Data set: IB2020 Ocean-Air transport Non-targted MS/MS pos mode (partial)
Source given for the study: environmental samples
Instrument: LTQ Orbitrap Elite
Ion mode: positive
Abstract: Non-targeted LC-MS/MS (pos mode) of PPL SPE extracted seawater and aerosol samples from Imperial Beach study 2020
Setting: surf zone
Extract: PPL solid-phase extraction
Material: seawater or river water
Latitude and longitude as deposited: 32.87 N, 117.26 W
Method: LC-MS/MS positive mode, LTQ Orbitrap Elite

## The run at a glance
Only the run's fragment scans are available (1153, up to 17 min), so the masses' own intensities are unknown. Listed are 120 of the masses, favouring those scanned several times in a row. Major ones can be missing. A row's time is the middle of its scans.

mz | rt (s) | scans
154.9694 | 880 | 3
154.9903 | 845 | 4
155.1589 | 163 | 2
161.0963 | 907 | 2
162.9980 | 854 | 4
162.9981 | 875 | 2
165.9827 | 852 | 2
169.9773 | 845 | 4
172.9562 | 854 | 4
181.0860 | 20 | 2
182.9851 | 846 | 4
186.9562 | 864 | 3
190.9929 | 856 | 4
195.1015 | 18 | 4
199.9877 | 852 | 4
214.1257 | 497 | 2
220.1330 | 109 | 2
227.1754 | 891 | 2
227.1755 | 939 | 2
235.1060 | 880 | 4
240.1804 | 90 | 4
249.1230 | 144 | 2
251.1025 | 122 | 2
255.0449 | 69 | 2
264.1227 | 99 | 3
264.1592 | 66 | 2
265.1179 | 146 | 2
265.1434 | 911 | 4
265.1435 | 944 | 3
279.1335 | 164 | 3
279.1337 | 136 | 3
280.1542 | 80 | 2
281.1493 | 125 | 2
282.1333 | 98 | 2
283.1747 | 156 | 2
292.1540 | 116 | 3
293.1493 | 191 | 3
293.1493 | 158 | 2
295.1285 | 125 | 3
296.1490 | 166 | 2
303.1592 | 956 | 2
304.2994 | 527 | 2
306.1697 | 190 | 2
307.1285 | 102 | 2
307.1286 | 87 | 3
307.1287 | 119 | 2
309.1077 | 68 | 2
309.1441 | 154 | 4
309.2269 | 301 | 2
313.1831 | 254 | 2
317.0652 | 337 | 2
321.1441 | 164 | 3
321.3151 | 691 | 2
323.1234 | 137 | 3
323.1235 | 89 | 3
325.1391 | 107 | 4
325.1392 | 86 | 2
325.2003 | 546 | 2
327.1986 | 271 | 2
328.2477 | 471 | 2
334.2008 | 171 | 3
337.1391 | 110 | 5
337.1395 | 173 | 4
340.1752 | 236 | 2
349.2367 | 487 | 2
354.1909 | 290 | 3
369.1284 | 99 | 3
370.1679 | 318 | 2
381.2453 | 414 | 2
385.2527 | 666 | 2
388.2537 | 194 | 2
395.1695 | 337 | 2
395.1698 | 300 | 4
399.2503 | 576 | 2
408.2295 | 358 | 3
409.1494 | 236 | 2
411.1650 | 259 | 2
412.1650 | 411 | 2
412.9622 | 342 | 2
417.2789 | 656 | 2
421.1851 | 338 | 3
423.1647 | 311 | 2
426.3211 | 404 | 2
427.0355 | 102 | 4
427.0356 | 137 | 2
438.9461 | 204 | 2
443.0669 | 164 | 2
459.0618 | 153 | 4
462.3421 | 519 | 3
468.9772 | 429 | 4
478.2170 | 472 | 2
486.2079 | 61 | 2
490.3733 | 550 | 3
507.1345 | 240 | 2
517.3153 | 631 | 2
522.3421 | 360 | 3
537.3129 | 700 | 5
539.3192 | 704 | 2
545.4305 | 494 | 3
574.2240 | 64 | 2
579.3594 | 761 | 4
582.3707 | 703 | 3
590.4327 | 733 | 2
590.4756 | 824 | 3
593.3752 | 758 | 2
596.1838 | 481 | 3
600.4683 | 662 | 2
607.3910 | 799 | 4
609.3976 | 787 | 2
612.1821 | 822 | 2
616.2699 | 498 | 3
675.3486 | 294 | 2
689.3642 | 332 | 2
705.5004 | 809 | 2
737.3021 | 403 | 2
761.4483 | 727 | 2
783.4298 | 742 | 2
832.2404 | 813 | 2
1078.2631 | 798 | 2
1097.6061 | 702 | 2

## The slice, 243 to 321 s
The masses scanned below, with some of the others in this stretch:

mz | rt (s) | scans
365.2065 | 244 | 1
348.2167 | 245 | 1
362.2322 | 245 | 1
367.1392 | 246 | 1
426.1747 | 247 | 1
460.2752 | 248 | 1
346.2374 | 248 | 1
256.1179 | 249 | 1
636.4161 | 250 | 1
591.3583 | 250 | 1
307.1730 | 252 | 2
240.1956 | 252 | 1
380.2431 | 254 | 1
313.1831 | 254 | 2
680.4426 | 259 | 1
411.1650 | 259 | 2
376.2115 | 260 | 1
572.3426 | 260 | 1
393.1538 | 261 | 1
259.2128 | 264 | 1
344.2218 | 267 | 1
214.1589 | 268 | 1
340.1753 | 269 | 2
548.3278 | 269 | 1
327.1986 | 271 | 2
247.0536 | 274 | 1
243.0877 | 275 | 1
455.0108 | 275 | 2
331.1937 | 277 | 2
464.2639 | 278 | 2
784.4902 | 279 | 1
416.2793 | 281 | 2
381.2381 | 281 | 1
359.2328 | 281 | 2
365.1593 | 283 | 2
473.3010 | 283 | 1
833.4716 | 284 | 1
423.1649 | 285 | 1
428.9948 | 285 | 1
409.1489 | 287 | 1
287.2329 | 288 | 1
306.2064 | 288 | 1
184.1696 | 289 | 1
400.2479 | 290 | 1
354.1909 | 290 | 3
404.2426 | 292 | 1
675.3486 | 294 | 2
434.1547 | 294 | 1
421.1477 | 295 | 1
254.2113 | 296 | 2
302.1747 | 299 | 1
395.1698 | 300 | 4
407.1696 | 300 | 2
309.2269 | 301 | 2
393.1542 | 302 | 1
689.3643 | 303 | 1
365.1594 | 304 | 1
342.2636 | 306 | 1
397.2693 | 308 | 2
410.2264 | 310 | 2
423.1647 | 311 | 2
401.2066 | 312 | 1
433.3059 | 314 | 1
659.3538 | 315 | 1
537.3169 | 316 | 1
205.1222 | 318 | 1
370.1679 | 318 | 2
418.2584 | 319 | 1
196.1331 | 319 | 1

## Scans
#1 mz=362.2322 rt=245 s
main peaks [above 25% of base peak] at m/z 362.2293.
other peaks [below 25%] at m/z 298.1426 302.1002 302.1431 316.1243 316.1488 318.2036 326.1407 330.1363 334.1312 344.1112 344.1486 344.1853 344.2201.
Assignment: Mass differences fit H2O to 344.2201.

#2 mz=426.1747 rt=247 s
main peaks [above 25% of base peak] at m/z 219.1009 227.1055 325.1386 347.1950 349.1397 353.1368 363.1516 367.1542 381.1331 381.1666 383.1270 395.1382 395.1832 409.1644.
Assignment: Not annotated.

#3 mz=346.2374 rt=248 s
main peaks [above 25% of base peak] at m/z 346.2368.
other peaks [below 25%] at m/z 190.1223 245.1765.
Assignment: Ion formula C21H32NO3+; adduct and structure open.
Annotated peaks:
  190.1223 C12H16NO+ loss of C9H16O2
  245.1765 C16H23NO+•
  346.2368 C21H32NO3+ (precursor)

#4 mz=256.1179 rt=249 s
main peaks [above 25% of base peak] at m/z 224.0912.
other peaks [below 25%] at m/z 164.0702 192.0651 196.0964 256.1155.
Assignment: Ion C12H18NO5+, likely [M+H]+ of C12H17NO5; structure open.
Annotated peaks:
  192.0651 C10H10NO3+
  196.0964 C10H14NO3+ loss of C2H4O2
  224.0912 C11H14NO4+ loss of CH4O
  256.1155 C12H18NO5+ (precursor)
Chance of each structure for C12H17NO5 [M+H]+:
  COC(=O)CCC1(C)C=C(CC(=O)OC)NC1=O, p=8%
  COC(=O)C=C1CNC(=O)C1(C)CCC(=O)OC, p=6%
  COC(=O)CCC1C(=O)NC2(C)OC(=O)CC12C, p=4%
  none of these, p=82%

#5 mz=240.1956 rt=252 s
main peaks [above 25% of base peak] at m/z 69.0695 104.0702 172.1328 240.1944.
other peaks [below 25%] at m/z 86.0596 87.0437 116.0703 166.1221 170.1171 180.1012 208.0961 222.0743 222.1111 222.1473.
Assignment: Ion C14H26NO2+, likely [M+H]+ of C14H25NO2; structure open.
Annotated peaks:
  69.0695 C5H9+ loss of C9H17NO2
  86.0596 C4H8NO+ loss of C10H18O
  87.0437 C4H7O2+ loss of C10H19N
  104.0702 C4H10NO2+ loss of C10H16
  116.0703 C5H10NO2+ loss of C9H16
  166.1221 C10H16NO+ loss of C4H10O
  170.1171 C9H16NO2+ loss of C5H10
  172.1328 C9H18NO2+ loss of C5H8
  240.1944 C14H26NO2+ (precursor)
Chance of each structure for C14H25NO2 [M+H]+:
  CC(C)=CCN(CC=C(C)C)CCCC(=O)O (in silico), p=11%
  none of these, p=89%

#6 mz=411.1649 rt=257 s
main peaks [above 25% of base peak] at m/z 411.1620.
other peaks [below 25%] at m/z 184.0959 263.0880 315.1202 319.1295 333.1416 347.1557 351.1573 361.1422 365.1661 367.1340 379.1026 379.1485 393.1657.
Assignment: Ion formula probably C20H27O9+. A better scan would help confirm this.

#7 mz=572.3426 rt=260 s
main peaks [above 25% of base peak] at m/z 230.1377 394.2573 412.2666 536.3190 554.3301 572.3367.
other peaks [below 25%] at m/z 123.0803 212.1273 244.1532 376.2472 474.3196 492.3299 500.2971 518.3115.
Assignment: Ion formula probably C29H50NO10+.
Annotated peaks:
  123.0803 C8H11O+
  212.1273 C11H18NO3+
  230.1377 C11H20NO4+
  244.1532 C12H22NO4+
  376.2472 C22H34NO4+ loss of C7H16O6
  394.2573 C22H36NO5+ loss of C7H14O5
  412.2666 C22H38NO6+ loss of C7H12O4
  474.3196 C28H44NO5+
  492.3299 C28H46NO6+ loss of CH4O4
  500.2971 C29H42NO6+
  536.3190 C29H46NO8+ loss of 2 H2O
  554.3301 C29H48NO9+ loss of H2O
  572.3367 C29H50NO10+ (precursor)

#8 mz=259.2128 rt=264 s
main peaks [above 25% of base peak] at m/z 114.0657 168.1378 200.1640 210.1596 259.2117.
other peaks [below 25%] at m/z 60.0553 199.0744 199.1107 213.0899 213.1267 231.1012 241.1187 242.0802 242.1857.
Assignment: Ion C12H27N4O2+, likely [M+H]+ of C12H26N4O2; structure open. Class: Carboxylic acids and derivatives.
Annotated peaks:
  114.0657 C4H8N3O+ loss of C8H19NO
  168.1378 C10H18NO+ loss of C2H9N3O
  200.1640 C11H22NO2+ loss of CH5N3
  210.1596 C11H20N3O+
  242.1857 C12H24N3O2+ loss of NH3
  259.2117 C12H27N4O2+ (precursor)

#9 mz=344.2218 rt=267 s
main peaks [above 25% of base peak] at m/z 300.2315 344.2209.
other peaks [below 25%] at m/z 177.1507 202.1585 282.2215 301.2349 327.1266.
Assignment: Ion formula C21H30NO3+; adduct and structure open. Class: Pyridines and derivatives.
Annotated peaks:
  202.1585 C14H20N+ loss of C7H10O3
  300.2315 C20H30NO+ loss of CO2
  344.2209 C21H30NO3+ (precursor)

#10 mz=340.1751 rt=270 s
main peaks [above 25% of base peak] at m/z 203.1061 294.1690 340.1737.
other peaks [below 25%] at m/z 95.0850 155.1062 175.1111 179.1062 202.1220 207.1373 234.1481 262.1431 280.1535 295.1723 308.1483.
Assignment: Ion C17H26NO6+, likely [M+H]+ of C17H25NO6; structure open. Class: Carboxylic acids and derivatives.
Annotated peaks:
  95.0850 C7H11+
  155.1062 C9H15O2+ loss of C8H11NO4
  175.1111 C12H15O+ loss of C5H11NO5
  179.1062 C11H15O2+ loss of C6H11NO4
  202.1220 C13H16NO+ loss of C4H10O5
  203.1061 C13H15O2+ loss of C4H11NO4
  207.1373 C13H19O2+ loss of C4H7NO4
  234.1481 C14H20NO2+ loss of C3H6O4
  262.1431 C15H20NO3+ loss of C2H6O3
  280.1535 C15H22NO4+ loss of C2H4O2
  294.1690 C16H24NO4+ loss of CH2O2
  308.1483 C16H22NO5+ loss of CH4O
  340.1737 C17H26NO6+ (precursor)

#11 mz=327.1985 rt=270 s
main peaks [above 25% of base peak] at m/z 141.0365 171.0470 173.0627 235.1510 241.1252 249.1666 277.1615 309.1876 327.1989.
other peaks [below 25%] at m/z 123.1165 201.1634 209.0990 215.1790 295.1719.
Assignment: Ion formula C18H31O3S+; adduct and structure open.
Annotated peaks:
  123.1165 C9H15+
  141.0365 C7H9OS+ loss of C11H22O2
  171.0470 C8H11O2S+ loss of C10H20O
  173.0627 C8H13O2S+ loss of C10H18O
  201.1634 C15H21+
  209.0990 C12H17OS+ loss of C6H14O2
  215.1790 C16H23+
  235.1510 C15H23S+ loss of C3H8O3
  241.1252 C13H21O2S+ loss of C5H10O
  249.1666 C16H25S+ loss of C2H6O3
  277.1615 C17H25OS+
  295.1719 C17H27O2S+ loss of CH4O
  309.1876 C18H29O2S+ loss of H2O
  327.1989 C18H31O3S+ (precursor)

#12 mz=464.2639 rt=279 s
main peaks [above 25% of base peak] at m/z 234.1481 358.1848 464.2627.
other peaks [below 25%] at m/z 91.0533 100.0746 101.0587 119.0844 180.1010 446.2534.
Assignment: Ion formula probably C25H38NO7+.
Annotated peaks:
  180.1010 C10H14NO2+
  234.1481 C14H20NO2+
  358.1848 C17H28NO7+ loss of C8H10
  464.2627 C25H38NO7+ (precursor)

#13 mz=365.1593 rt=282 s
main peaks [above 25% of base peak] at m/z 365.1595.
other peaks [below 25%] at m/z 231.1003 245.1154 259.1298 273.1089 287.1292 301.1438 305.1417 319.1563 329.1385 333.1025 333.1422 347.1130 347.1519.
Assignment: Ion formula C19H25O7+; adduct and structure open. A better scan would help confirm this.

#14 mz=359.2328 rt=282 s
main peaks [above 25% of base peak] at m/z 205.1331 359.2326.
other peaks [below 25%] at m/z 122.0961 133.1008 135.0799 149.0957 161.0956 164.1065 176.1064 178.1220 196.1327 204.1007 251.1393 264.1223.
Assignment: Ion formula C21H31N2O3+; adduct and structure open.
Annotated peaks:
  122.0961 C8H12N+
  133.1008 C10H13+
  135.0799 C9H11O+
  149.0957 C10H13O+
  161.0956 C11H13O+ loss of C10H18N2O2
  164.1065 C10H14NO+ loss of C11H17NO2
  176.1064 C11H14NO+ loss of C10H17NO2
  178.1220 C11H16NO+ loss of C10H15NO2
  196.1327 C11H18NO2+ loss of C10H13NO
  204.1007 C12H14NO2+ loss of C9H17NO
  205.1331 C12H17N2O+ loss of C9H14O2
  359.2326 C21H31N2O3+ (precursor)

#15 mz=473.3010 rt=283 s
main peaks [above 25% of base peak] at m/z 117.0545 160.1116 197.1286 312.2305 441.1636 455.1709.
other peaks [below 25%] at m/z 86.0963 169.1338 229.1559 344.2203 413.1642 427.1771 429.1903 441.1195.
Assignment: Small ions: 160.1116 C11H14N+, 117.0545 C5H9O3+, 86.0963 C5H12N+.

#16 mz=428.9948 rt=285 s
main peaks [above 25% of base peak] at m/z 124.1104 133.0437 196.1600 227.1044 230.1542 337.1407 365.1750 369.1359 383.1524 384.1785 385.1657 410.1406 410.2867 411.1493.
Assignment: No confident match or formula.

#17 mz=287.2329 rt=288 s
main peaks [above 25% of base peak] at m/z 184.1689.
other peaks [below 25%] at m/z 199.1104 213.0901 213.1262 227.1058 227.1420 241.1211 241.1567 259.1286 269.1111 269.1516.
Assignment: Ion C15H31N2O3+, likely [M+H]+ of C15H30N2O3; structure open. A better scan would help confirm this.
Annotated peaks:
  184.1689 C11H22NO+ loss of C4H9NO2

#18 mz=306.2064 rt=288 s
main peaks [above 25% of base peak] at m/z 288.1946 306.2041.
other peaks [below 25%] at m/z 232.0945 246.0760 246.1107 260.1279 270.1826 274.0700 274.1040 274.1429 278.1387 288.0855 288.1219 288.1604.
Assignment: Tentative formulas, best first: C18H28NO3+, score 0.66. Top candidate: [M+H]+ of C18H27NO3. Mass differences fit H2O to 288.1946.

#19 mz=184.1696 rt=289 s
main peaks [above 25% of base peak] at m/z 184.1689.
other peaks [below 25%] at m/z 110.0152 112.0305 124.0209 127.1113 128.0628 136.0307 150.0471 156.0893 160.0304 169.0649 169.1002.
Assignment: Ion formula probably C11H22NO+.

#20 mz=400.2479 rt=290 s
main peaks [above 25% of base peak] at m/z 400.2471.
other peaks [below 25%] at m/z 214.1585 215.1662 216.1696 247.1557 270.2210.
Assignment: Ion formula probably C24H34NO4+. A better scan would help confirm this.
Annotated peaks:
  214.1585 C15H20N+ loss of C9H14O4
  215.1662 C15H21N+•
  270.2210 C19H28N+ loss of C5H6O4
  400.2471 C24H34NO4+ (precursor)

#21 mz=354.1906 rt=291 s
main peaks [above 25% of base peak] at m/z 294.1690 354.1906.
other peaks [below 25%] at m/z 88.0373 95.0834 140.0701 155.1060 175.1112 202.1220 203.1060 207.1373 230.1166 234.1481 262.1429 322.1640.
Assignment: Ion C18H28NO6+, likely [M+H]+ of C18H27NO6; structure open. Class: Carboxylic acids and derivatives.
Annotated peaks:
  140.0701 C7H10NO2+
  155.1060 C9H15O2+ loss of C9H13NO4
  175.1112 C12H15O+ loss of C6H13NO5
  202.1220 C13H16NO+ loss of C5H12O5
  203.1060 C13H15O2+ loss of C5H13NO4
  207.1373 C13H19O2+ loss of C5H9NO4
  234.1481 C14H20NO2+ loss of C4H8O4
  262.1429 C15H20NO3+ loss of C3H8O3
  294.1690 C16H24NO4+ loss of C2H4O2
  322.1640 C17H24NO5+ loss of CH4O
  354.1906 C18H28NO6+ (precursor)
Chance of each structure for C18H27NO6 [M+H]+:
  COC(=O)CC1C(C(C)=CC=CC(C)C(=O)OC)CNC1C(=O)OC (in silico), p=12%
  none of these, p=88%

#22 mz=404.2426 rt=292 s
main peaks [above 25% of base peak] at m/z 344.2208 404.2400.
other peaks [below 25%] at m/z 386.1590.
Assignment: Ion formula probably C23H34NO5+.
Annotated peaks:
  344.2208 C21H30NO3+ loss of C2H4O2
  404.2400 C23H34NO5+ (precursor)

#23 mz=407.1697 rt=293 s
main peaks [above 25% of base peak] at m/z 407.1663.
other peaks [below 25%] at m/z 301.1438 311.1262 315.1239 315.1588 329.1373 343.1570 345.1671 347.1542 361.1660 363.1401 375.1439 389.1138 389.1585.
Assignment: Ion C21H27O8+, likely [M+H]+ of C21H26O8; structure open.
Annotated peaks:
  311.1262 C19H19O4+
  315.1588 C19H23O4+ loss of C2H4O4
  329.1373 C19H21O5+ loss of C2H6O3
  345.1671 C20H25O5+ loss of CH2O3
  389.1585 C21H25O7+ loss of H2O
  407.1663 C21H27O8+ (precursor)

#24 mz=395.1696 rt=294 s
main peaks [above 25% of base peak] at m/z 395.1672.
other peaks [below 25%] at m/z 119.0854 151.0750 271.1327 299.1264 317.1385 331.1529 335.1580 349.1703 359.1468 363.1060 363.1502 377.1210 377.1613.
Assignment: Ion C20H27O8+, likely [M+H]+ of C20H26O8; structure open.

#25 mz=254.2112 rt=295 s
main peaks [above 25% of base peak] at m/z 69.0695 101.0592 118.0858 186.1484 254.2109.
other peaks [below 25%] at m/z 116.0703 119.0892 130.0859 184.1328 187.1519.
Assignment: Ion formula C15H28NO2+; adduct and structure open.
Annotated peaks:
  69.0695 C5H9+ loss of C10H19NO2
  101.0592 C5H9O2+ loss of C10H19N
  118.0858 C5H12NO2+ loss of C10H16
  130.0859 C6H12NO2+ loss of C9H16
  184.1328 C10H18NO2+ loss of C5H10
  186.1484 C10H20NO2+ loss of C5H8
  254.2109 C15H28NO2+ (precursor)

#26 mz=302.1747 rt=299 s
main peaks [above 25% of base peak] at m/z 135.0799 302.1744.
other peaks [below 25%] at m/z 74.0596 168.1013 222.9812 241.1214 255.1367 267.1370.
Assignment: Ion formula C18H24NO3+; adduct and structure open. Class: Benzene and substituted derivatives.
Annotated peaks:
  74.0596 C3H8NO+
  135.0799 C9H11O+ loss of C9H13NO2
  267.1370 C18H19O2+ loss of H2O + NH3
  302.1744 C18H24NO3+ (precursor)

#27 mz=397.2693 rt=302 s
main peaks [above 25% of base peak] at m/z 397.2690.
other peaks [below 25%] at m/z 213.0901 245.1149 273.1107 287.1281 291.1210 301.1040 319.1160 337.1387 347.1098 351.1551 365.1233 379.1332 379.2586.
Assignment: Ion formula probably C21H37N2O5+. A better scan would help confirm this.

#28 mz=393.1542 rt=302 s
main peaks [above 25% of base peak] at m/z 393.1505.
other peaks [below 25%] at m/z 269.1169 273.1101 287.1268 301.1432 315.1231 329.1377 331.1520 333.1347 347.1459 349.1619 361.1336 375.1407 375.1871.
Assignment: Mass differences fit CH2O2 + H2O to 329.1377.

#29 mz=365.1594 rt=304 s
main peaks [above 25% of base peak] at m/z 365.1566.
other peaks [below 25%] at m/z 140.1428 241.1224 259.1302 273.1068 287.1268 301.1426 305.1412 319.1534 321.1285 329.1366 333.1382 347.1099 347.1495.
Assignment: Ion C19H25O7+, likely [M+H]+ of C19H24O7; structure open.

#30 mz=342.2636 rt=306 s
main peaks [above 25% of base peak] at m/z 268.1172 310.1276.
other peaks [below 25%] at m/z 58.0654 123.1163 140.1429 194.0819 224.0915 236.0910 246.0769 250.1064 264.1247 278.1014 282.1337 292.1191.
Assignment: Ion formula probably C19H36NO4+.

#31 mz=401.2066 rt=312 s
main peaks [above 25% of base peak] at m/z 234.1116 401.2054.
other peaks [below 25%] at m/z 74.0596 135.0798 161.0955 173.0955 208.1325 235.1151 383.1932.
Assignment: Ion C22H29N2O5+, likely [M+H]+ of C22H28N2O5; structure open.
Annotated peaks:
  74.0596 C3H8NO+
  135.0798 C9H11O+
  161.0955 C11H13O+
  173.0955 C12H13O+
  234.1116 C13H16NO3+ loss of C9H13NO2
  401.2054 C22H29N2O5+ (precursor)
Chance of each structure for C22H28N2O5 [M+H]+:
  CC(Cc1ccc(OCC2CNC(=O)O2)cc1)NCC(O)COc1ccccc1 (in silico), p=20%
  none of these, p=80%

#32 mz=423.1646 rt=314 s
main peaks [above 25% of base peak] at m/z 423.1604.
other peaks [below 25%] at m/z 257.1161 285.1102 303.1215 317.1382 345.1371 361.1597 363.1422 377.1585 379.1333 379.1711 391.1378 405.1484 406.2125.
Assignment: Mass differences fit CH4O to 391.1378, CH2O2 to 377.1585, C2H4O2 to 363.1422.

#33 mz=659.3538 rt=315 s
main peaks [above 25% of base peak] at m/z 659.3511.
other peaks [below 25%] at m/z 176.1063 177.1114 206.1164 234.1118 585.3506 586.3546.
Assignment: Tentative formulas, best first: C36H55N2O5S2+, score 0.24. Mass differences fit C2H2O3 to 585.3506.

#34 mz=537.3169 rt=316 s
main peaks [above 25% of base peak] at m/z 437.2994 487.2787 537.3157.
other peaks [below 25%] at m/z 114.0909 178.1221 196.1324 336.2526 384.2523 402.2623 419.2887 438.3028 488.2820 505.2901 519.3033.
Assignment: Ion formula probably C28H45N2O8+.
Annotated peaks:
  114.0909 C6H12NO+
  178.1221 C11H16NO+
  196.1324 C11H18NO2+
  336.2526 C20H34NO3+
  384.2523 C24H34NO3+ loss of C4H11NO5
  402.2623 C24H36NO4+ loss of C4H9NO4
  419.2887 C24H39N2O4+ loss of C4H6O4
  437.2994 C24H41N2O5+ loss of C4H4O3
  487.2787 C27H39N2O6+
  505.2901 C27H41N2O7+ loss of CH4O
  519.3033 C28H43N2O7+ loss of H2O
  537.3157 C28H45N2O8+ (precursor)

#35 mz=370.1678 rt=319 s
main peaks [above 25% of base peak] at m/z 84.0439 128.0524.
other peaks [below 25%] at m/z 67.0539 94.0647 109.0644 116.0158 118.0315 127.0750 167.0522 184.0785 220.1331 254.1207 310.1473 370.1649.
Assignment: Ion C18H28NO5S+, likely [M+H]+ of C18H27NO5S; structure open.
Annotated peaks:
  67.0539 C5H7+
  84.0439 C4H6NO+
  94.0647 C6H8N+
  109.0644 C7H9O+
  116.0158 C4H6NOS+
  118.0315 C4H8NOS+
  127.0750 C7H11O2+
  128.0524 C6H10NS+
  167.0522 C9H11OS+
  184.0785 C9H14NOS+ loss of C9H14O4
  220.1331 C13H18NO2+ loss of C5H10O3S
  254.1207 C13H20NO2S+ loss of C5H8O3
  370.1649 C18H28NO5S+ (precursor)

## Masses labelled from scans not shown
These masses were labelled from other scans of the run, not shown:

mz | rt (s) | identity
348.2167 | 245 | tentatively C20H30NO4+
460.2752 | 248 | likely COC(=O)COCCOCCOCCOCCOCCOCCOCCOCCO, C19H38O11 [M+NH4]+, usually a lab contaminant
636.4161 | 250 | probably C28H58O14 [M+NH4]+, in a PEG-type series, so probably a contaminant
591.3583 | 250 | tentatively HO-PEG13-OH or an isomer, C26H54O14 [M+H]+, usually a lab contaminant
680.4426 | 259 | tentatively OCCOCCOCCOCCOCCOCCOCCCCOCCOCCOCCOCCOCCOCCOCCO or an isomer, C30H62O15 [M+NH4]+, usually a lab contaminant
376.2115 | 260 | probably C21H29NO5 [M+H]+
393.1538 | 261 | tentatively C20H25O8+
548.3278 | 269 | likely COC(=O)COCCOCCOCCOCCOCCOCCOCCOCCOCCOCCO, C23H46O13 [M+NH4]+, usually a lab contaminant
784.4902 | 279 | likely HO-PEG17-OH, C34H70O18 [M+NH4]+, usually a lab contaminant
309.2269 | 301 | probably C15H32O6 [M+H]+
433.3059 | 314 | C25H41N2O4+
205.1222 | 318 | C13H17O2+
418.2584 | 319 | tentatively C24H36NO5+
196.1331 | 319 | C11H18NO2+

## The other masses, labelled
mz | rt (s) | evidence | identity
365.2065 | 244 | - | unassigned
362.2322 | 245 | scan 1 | unassigned
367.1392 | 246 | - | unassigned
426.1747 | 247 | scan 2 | unassigned
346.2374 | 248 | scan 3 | C21H32NO3+
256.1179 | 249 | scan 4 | probably C12H17NO5 [M+H]+
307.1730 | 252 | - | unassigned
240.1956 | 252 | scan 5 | probably C14H25NO2 [M+H]+
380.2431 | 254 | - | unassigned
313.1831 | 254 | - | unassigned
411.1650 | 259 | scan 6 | tentatively C20H27O9+
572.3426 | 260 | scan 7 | tentatively C29H50NO10+
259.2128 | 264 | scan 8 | probably C12H26N4O2 [M+H]+
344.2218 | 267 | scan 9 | C21H30NO3+
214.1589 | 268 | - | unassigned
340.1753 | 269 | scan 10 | probably C17H25NO6 [M+H]+
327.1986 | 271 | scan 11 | C18H31O3S+
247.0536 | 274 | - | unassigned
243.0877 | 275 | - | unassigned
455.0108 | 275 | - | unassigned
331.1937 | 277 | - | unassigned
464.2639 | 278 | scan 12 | tentatively C25H38NO7+
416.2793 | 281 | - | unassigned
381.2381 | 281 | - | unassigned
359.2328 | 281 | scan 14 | C21H31N2O3+
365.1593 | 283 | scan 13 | probably C19H25O7+
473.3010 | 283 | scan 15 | unassigned
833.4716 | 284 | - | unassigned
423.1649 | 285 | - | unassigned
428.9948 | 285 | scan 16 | unassigned
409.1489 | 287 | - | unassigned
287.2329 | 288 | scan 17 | probably C15H30N2O3 [M+H]+
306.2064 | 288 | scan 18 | unassigned
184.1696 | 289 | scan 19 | tentatively C11H22NO+
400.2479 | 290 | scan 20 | tentatively C24H34NO4+
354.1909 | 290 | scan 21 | probably C18H27NO6 [M+H]+
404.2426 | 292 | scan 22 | tentatively C23H34NO5+
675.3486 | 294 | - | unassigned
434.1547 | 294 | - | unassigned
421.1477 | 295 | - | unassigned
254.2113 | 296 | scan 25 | C15H28NO2+
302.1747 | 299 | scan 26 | C18H24NO3+
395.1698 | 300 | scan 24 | probably C20H26O8 [M+H]+
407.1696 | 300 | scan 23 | probably C21H26O8 [M+H]+
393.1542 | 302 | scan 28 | unassigned
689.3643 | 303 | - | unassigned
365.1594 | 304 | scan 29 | probably C19H24O7 [M+H]+
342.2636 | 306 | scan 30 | tentatively C19H36NO4+
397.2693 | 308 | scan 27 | tentatively C21H37N2O5+
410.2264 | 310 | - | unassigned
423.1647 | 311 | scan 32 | unassigned
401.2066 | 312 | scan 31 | probably C22H28N2O5 [M+H]+
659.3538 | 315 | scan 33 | unassigned
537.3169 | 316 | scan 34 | tentatively C28H45N2O8+
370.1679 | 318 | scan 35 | probably C18H27NO5S [M+H]+